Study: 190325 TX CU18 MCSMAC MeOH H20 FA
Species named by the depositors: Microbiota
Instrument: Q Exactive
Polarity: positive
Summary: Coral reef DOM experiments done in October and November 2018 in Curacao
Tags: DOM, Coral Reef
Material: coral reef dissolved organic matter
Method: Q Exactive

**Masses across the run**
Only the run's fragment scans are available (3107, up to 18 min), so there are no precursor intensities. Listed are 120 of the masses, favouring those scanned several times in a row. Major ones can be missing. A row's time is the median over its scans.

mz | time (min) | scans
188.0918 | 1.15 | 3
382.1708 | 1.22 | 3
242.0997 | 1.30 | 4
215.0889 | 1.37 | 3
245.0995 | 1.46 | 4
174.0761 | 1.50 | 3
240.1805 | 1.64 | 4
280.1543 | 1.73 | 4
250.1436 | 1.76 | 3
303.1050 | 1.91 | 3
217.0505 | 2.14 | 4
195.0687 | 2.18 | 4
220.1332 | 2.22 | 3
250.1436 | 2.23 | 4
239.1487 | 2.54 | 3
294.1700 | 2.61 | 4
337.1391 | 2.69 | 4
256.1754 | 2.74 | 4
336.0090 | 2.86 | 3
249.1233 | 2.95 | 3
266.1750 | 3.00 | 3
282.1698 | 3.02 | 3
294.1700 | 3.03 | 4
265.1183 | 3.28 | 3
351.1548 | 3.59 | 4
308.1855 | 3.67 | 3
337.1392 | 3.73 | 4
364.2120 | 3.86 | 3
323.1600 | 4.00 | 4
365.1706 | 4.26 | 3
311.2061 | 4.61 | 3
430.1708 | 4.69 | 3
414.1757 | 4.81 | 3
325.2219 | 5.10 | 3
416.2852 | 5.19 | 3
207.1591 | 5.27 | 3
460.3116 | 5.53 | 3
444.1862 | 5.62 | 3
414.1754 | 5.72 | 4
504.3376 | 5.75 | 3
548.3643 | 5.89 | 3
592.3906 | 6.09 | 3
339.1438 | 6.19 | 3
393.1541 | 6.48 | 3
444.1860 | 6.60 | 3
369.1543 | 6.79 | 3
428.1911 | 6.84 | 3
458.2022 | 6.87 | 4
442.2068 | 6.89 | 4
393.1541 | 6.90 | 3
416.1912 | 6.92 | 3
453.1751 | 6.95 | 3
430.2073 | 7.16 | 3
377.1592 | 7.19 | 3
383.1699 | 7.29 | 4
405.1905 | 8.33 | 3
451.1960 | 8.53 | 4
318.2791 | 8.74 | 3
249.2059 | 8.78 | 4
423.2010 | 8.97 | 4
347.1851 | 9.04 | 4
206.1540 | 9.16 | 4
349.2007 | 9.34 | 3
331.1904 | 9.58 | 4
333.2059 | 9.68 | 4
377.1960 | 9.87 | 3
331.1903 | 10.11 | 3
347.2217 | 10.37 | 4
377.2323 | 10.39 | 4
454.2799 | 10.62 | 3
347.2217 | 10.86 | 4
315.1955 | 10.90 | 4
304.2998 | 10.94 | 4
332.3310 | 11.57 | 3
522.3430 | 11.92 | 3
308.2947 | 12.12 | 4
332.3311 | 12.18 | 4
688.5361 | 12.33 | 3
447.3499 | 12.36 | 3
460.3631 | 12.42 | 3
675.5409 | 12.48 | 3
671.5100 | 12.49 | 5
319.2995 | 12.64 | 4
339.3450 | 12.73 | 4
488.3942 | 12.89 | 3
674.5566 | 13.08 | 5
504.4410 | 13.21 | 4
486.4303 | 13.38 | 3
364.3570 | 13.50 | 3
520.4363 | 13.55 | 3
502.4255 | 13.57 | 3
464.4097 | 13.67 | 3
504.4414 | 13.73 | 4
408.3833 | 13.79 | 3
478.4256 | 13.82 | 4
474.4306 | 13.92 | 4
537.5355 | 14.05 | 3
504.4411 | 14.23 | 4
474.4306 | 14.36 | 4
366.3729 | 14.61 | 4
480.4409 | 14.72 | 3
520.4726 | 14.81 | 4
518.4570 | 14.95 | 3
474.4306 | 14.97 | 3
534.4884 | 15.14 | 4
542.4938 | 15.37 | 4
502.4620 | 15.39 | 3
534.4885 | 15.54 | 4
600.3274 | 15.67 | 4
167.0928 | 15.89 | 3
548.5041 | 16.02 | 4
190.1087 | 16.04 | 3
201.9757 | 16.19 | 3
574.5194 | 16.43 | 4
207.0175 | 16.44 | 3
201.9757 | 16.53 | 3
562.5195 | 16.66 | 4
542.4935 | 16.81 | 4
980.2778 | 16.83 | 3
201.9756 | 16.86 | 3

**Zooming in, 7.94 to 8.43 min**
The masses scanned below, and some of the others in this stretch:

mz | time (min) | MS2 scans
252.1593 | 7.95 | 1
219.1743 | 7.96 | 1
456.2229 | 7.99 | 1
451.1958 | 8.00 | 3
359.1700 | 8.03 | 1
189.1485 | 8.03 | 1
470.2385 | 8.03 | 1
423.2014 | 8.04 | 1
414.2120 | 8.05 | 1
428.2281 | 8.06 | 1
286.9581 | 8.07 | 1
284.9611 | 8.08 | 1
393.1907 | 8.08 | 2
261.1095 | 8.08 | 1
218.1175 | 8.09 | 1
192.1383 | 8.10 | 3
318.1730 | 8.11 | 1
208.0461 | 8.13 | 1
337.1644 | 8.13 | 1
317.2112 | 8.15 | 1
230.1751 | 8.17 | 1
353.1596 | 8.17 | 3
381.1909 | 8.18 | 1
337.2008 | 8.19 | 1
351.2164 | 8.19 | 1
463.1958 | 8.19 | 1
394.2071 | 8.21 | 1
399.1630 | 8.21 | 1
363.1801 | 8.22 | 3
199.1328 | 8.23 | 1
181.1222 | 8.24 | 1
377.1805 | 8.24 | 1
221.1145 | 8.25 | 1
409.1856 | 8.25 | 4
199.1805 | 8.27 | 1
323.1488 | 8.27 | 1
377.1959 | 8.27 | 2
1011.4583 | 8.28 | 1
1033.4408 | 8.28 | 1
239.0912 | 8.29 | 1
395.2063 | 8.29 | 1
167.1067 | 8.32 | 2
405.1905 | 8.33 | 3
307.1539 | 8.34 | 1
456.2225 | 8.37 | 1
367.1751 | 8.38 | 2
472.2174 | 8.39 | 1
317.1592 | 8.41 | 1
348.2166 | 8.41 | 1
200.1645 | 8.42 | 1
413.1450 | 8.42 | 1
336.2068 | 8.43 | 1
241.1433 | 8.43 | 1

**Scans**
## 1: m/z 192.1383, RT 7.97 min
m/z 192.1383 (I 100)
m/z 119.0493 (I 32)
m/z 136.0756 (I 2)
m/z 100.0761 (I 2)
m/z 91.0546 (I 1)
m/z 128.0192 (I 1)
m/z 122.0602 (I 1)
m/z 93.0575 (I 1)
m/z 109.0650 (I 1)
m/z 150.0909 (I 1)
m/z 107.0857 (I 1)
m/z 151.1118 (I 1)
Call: Composition C12H18NO+; not identified further.

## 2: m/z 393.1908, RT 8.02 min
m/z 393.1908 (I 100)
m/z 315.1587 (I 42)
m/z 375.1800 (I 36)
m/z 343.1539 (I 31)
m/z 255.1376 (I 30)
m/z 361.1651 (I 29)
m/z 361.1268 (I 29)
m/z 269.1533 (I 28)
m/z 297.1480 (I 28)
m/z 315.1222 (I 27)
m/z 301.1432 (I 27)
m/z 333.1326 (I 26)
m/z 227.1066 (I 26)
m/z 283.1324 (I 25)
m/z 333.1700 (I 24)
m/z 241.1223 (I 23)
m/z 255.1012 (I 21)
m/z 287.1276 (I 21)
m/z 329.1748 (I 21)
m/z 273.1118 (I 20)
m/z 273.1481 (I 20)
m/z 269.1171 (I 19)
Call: C21H29O7+; most likely C21H28O7 as [M+H]+. No structure assigned.

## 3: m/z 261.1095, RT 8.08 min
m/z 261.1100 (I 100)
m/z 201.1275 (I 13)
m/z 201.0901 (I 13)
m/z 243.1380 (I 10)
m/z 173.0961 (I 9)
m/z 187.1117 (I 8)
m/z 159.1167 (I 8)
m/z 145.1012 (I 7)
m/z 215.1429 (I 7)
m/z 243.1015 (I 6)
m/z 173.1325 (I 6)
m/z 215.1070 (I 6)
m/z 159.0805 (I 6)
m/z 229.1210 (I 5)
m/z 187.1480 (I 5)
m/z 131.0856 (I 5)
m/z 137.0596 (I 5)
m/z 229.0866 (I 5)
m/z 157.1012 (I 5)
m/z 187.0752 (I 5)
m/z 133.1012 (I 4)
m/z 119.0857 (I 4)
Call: Fragment formulas: 201.0901 C11H14NaO2+, 187.1117 C13H15O+, 173.0961 C12H13O+, 159.1167 C12H15+, 159.0805 C11H11O+, 145.1012 C11H13+. Tentative composition C13H18NaO4+.

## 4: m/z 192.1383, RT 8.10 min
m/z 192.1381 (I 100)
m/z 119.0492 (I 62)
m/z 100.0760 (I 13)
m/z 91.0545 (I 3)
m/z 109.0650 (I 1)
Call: DEET, CCN(CC)C(=O)c1cccc(C)c1 or a close isomer (C12H17NO, [M+H]+). Likely class: Benzene and substituted derivatives.
Possible structures for C12H17NO [M+H]+ (probability):
- DEET, CCN(CC)C(=O)c1cccc(C)c1: 0.47
- other: 0.53

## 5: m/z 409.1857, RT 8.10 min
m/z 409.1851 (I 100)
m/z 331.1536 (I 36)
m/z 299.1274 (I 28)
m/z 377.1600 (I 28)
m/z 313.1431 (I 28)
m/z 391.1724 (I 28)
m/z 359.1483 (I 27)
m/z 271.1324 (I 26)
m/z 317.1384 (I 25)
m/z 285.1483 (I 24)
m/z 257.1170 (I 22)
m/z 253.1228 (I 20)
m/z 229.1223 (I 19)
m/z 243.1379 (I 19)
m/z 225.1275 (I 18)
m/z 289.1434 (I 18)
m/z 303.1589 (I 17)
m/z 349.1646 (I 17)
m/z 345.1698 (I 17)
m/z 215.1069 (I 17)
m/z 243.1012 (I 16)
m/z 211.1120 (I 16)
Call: Assigned product ions: 377.1600 C20H25O7+, 317.1384 C18H21O5+, 285.1483 C18H21O3+. C21H29O8+; most likely C21H28O8 as [M+H]+. No structure assigned.

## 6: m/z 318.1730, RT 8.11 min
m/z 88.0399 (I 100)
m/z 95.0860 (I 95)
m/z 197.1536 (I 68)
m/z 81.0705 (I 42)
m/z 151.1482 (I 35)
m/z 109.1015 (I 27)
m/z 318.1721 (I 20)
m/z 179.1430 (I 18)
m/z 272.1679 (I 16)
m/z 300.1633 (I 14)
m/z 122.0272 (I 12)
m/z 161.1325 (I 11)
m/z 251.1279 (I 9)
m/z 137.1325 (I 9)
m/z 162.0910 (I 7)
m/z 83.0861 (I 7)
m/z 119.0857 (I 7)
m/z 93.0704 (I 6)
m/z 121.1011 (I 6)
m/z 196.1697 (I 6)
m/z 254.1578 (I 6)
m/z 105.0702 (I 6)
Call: Peaks explained: 95.0860 C7H11+, 88.0399 C3H6NO2+. C15H28NO4S+; most likely C15H27NO4S as [M+H]+. No structure assigned.

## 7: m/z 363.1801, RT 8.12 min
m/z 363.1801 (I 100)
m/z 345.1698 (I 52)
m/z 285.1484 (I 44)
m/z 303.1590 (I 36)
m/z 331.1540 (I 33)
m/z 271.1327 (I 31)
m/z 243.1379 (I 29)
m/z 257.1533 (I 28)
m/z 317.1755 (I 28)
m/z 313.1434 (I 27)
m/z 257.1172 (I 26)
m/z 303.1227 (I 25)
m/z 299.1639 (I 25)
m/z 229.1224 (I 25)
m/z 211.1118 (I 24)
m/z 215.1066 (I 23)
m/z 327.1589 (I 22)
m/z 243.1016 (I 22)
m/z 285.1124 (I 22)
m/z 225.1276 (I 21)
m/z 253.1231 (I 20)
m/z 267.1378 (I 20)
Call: Composition C20H27O6+; not identified further.

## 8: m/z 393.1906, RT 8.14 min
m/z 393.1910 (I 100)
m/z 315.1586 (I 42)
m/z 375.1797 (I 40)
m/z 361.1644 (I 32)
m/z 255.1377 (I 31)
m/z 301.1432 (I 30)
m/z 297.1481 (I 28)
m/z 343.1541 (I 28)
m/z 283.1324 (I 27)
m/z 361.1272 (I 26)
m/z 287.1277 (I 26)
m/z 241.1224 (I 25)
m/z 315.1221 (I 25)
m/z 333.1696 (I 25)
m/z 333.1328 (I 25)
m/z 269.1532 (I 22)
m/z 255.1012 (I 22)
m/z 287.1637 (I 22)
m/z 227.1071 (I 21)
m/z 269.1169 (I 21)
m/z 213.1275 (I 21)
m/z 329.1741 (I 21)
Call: Assigned product ions: 361.1644 C20H25O6+, 255.1377 C17H19O2+. C21H29O7+; most likely C21H28O7 as [M+H]+. No structure assigned.

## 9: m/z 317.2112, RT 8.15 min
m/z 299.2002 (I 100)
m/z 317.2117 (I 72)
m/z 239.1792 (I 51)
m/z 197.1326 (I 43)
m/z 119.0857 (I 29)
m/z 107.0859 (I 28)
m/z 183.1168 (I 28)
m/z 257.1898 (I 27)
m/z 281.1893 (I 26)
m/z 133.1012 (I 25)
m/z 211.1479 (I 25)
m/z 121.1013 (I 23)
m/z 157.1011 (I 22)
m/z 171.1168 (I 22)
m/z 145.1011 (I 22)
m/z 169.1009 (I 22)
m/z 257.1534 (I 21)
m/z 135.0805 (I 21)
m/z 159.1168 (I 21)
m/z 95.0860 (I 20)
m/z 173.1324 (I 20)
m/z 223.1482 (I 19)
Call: Composition C20H29O3+; not identified further.

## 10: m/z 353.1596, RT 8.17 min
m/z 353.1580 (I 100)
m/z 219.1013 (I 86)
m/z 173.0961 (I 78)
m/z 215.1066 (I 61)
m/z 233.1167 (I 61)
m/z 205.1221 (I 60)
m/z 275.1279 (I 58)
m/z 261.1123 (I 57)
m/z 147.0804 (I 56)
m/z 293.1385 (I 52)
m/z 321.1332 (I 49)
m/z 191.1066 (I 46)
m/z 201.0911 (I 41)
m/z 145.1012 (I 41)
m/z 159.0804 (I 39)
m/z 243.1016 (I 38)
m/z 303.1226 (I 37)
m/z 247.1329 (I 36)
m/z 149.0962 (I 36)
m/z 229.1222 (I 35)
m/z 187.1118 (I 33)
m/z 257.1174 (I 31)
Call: Mass differences fit CH4O to 321.1332, C2H4O2 to 293.1385, C6H10O5 to 191.1066, C6H12O6 to 173.0961. By mass alone: 173.0961 C12H13O+, 159.0804 C11H11O+, 149.0962 C10H13O+, 147.0804 C10H11O+, 145.1012 C11H13+.

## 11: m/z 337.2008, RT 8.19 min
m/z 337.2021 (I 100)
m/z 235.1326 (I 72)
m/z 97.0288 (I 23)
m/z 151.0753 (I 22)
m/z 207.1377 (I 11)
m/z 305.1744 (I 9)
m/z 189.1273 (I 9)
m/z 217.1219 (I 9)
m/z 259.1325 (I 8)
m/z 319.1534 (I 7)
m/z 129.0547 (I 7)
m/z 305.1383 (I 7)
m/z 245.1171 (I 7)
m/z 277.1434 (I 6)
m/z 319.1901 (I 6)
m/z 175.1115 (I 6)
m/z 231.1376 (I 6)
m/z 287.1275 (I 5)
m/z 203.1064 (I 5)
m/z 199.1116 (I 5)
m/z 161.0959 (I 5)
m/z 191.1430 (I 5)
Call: C19H29O5+; most likely C19H28O5 as [M+H]+. No structure assigned.

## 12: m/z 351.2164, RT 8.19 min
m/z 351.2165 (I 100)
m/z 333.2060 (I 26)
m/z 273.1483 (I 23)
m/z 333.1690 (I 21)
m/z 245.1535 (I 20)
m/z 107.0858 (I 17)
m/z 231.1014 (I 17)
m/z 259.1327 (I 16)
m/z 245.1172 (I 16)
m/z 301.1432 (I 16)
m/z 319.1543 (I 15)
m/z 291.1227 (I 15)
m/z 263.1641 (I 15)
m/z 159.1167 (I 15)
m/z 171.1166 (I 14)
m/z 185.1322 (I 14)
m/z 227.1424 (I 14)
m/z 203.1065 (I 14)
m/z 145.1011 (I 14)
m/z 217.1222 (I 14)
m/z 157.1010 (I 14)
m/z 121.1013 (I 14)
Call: Composition C20H31O5+; not identified further.

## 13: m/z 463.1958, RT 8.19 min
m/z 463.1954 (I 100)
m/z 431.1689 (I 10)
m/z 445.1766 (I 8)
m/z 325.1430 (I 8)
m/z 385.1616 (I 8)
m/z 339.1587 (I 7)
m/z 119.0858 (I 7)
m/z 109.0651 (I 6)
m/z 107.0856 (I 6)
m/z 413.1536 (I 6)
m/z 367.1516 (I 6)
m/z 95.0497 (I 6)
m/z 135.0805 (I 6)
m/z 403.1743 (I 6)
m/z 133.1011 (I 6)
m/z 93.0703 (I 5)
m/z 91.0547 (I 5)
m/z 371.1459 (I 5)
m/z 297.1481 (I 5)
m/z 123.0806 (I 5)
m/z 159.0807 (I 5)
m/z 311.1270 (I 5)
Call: Tentative composition C24H31O9+.
Possible structures for C24H30O9 [M+H]+ (probability):
- CC(=O)OC1CC(C)=CC2OC(=O)C3(C)OC23C(O)C2C(C)C(=O)C=CC2(C)C1OC(C)=O: 0.04
- CC(=O)OC1CC(OC(C)=O)C2(C)C=CC(=O)C(C)C2C(O)C23OC2(C)C(=O)OC3C=C1C: 0.03
- COC(=O)C1CC(OC(C)=O)C(=O)C2C1(C)CCC1C(=O)OC(c3ccoc3CO)CC12C: 0.03
- other: 0.90

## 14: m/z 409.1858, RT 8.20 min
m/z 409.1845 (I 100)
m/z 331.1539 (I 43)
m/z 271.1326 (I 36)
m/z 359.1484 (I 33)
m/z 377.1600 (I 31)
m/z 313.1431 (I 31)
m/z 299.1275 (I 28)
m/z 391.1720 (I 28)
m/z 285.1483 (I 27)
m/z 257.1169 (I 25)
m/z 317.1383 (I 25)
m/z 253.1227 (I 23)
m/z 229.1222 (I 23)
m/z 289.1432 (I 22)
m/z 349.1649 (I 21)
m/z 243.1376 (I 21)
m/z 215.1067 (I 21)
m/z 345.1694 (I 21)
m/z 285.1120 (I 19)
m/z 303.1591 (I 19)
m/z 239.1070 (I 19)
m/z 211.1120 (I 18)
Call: C21H29O8+; most likely C21H28O8 as [M+H]+. No structure assigned.

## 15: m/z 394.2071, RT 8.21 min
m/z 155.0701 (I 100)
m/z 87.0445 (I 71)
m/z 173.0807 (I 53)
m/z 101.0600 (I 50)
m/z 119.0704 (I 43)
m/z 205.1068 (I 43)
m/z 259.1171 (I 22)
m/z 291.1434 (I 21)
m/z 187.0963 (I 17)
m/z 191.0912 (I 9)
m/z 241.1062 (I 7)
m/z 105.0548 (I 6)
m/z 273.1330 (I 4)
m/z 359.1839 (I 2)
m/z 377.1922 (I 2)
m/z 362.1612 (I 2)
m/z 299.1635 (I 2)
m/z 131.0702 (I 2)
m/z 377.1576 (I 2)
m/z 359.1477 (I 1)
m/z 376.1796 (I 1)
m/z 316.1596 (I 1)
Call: C17H32NO9+; most likely C17H28O9 as [M+NH4]+. No structure assigned.

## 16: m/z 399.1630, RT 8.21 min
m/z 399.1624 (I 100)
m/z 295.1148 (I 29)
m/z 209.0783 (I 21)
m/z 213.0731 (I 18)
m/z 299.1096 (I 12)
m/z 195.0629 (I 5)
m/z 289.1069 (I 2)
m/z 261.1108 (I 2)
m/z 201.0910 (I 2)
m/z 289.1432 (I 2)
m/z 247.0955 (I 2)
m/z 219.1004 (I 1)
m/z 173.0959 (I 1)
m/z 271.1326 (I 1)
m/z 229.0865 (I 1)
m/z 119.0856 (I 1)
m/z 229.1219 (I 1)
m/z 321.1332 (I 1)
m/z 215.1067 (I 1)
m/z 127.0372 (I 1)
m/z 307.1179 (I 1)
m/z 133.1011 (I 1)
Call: Elutes with scan 15, and together they fit one molecule, C17H28O9, as [M+NH4]+ there and [M+Na]+ here. The ion is then C17H28NaO9+.
Possible structures for C17H28O9 [M+Na]+ (probability):
- COC(=O)CC(C)OC(=O)CC(C)OC(=O)CC(C)OC(=O)CC(C)O (in silico): 0.20
- other: 0.80

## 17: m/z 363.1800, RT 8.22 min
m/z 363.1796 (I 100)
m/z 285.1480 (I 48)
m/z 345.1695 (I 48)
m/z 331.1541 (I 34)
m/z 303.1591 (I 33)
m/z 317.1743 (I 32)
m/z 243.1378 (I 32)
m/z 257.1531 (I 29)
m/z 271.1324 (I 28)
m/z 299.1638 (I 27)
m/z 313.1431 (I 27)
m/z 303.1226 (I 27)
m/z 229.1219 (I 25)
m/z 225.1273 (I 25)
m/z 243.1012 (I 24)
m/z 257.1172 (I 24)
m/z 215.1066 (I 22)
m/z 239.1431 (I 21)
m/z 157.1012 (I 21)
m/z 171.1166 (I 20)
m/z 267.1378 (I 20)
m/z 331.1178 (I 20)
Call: C20H27O6+; most likely C20H26O6 as [M+H]+. No structure assigned.

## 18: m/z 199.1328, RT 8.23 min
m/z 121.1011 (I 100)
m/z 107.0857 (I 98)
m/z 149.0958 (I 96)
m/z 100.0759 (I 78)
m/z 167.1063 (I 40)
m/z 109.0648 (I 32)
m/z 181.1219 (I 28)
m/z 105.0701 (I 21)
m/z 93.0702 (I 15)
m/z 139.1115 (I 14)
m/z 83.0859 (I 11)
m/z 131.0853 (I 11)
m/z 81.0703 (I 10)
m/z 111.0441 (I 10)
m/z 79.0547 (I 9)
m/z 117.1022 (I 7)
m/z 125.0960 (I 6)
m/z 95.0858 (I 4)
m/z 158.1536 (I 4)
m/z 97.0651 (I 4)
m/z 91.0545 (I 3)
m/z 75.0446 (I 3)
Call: C11H19O3+; most likely C11H18O3 as [M+H]+. No structure assigned.

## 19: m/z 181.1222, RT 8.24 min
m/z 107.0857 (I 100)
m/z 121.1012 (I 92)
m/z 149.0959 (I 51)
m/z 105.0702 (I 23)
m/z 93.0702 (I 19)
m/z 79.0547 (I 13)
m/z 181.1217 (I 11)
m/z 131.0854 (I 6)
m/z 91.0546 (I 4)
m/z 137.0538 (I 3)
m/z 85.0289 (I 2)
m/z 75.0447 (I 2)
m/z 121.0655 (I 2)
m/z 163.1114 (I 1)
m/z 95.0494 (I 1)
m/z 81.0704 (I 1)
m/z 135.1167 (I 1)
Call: Appears at about the same time as scan 18, and together they fit one molecule, C11H18O3, as [M+H]+ there and [M+H-H2O]+ here. That would make the ion C11H17O2+.

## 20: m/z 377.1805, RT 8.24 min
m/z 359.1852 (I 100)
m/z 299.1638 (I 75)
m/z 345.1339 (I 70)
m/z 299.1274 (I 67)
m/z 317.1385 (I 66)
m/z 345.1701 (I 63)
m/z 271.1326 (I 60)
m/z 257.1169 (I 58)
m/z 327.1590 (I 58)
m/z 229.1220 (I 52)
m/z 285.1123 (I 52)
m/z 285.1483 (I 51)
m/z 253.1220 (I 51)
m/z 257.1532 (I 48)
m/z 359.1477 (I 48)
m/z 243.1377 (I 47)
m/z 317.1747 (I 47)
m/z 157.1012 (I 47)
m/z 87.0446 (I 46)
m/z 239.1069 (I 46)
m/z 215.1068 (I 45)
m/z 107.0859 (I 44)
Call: Composition C17H29O9+; not identified further. Another ion of the same compound would help confirm this.

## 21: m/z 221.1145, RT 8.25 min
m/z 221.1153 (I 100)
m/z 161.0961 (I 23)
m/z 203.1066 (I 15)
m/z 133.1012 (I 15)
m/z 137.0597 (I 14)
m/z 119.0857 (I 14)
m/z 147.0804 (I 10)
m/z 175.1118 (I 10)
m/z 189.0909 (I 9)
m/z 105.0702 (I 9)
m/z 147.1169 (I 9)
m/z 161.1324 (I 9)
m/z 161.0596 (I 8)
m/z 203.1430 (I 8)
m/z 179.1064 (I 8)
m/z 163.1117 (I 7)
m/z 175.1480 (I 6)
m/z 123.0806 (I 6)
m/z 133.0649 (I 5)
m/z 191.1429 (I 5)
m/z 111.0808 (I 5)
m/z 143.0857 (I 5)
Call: Comes out with scan 18, and the two masses fit one molecule, C11H18O3, as [M+H]+ there and [M+Na]+ here. So this ion is probably C11H18NaO3+.

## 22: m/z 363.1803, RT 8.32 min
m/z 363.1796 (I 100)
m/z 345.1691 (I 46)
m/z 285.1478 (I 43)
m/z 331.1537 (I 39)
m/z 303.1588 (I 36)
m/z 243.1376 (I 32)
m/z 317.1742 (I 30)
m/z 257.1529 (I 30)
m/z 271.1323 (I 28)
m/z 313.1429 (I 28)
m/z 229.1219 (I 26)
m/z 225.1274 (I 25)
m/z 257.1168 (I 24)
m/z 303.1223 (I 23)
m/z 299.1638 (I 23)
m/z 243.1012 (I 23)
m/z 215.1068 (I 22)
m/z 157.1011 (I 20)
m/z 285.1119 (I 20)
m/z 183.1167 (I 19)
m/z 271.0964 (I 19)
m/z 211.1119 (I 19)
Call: C20H27O6+; most likely C20H26O6 as [M+H]+. No structure assigned.

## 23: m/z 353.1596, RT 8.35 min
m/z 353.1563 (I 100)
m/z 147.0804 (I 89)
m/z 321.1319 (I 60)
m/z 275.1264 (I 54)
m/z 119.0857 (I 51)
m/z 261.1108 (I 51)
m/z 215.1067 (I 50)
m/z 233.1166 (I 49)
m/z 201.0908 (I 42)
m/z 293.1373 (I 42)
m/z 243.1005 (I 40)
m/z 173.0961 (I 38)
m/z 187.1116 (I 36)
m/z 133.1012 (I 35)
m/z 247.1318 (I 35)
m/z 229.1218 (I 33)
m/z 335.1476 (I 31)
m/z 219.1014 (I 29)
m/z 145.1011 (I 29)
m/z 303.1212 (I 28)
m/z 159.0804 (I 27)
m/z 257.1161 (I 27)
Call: Mass differences fit C6H12O6 to 173.0961. By mass alone: 173.0961 C12H13O+, 147.0804 C10H11O+, 145.1011 C11H13+, 133.1012 C10H13+, 119.0857 C9H11+.

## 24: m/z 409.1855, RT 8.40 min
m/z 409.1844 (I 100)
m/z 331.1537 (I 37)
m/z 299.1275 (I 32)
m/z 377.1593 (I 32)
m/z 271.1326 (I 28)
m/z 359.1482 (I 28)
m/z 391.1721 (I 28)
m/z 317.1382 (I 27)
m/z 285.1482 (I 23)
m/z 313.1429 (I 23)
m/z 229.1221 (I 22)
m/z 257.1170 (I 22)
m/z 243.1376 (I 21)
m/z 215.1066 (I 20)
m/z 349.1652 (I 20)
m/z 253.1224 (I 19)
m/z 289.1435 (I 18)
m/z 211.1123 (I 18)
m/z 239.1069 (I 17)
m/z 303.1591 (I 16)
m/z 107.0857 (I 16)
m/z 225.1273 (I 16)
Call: Fragments: 377.1593 C20H25O7+, 317.1382 C18H21O5+, 299.1275 C18H19O4+, 271.1326 C17H19O3+, 257.1170 C16H17O3+, 229.1221 C15H17O2+. C21H29O8+; most likely C21H28O8 as [M+H]+. No structure assigned.

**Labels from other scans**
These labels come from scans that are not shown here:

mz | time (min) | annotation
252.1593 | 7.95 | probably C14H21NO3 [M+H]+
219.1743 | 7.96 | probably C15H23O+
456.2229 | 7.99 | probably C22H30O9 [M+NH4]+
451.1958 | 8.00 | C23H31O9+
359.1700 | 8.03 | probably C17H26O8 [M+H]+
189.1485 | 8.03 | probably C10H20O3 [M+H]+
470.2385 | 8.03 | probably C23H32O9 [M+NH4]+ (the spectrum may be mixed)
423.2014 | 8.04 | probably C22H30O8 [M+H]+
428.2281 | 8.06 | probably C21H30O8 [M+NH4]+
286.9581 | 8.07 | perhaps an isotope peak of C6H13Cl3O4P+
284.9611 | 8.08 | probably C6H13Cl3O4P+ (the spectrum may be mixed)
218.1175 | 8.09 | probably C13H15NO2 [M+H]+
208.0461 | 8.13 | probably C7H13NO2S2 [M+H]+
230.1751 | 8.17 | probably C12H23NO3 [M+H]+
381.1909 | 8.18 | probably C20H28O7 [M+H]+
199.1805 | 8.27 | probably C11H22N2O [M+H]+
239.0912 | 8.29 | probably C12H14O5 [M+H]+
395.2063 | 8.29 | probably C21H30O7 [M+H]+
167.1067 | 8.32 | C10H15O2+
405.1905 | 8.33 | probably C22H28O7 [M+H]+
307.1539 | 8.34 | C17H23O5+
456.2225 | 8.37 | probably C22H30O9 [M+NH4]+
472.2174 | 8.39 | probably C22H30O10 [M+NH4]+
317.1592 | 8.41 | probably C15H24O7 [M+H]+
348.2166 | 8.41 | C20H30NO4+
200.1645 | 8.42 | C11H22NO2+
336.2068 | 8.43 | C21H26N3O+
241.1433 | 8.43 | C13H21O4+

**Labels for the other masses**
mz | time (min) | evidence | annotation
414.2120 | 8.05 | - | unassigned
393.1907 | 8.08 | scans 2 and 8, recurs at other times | probably C21H28O7 [M+H]+ (perhaps background, or a peak's tail)
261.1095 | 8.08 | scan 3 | tentatively C13H18NaO4+
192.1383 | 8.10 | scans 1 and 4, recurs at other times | DEET or an isomer, C12H17NO [M+H]+ (perhaps background, or a peak's tail)
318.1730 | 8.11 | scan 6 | probably C15H27NO4S [M+H]+
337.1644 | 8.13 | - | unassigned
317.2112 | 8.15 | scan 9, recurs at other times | C20H29O3+ (perhaps background, or a peak's tail)
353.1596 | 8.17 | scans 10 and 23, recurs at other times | unassigned (perhaps background, or a peak's tail)
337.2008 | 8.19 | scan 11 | probably C19H28O5 [M+H]+
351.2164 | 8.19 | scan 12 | C20H31O5+
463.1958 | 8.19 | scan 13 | tentatively C24H31O9+
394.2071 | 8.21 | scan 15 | probably C17H28O9 [M+NH4]+
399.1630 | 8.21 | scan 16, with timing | probably [M+Na]+ of the molecule that gives 394.2071 (C17H28O9)
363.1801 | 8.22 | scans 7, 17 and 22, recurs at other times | probably C20H26O6 [M+H]+ (perhaps background, or a peak's tail)
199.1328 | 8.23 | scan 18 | probably C11H18O3 [M+H]+
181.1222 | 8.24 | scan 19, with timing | probably [M+H-H2O]+ of the molecule that gives 199.1328 (C11H18O3)
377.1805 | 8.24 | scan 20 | probably C17H29O9+
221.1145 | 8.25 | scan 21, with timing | probably [M+Na]+ of the molecule that gives 199.1328 (C11H18O3)
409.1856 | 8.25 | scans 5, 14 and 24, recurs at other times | probably C21H28O8 [M+H]+ (perhaps background, or a peak's tail)
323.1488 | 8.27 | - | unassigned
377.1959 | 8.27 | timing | probably [M+H-H2O]+ of the molecule that gives 395.2063 (C21H30O7)
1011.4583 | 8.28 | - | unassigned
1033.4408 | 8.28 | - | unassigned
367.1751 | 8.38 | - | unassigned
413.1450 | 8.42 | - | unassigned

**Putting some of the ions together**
- At 8.21 min, 2 masses probably come from one molecule, C17H28O9: 394.2071 [M+NH4]+ and 399.1630 [M+Na]+.
- At 8.23 min, 3 masses probably come from one molecule, C11H18O3: 199.1328 [M+H]+, 221.1145 [M+Na]+ and 181.1222 [M+H-H2O]+.
- At 8.29 min, 2 masses probably come from one molecule, C21H30O7: 395.2063 [M+H]+ and 377.1959 [M+H-H2O]+.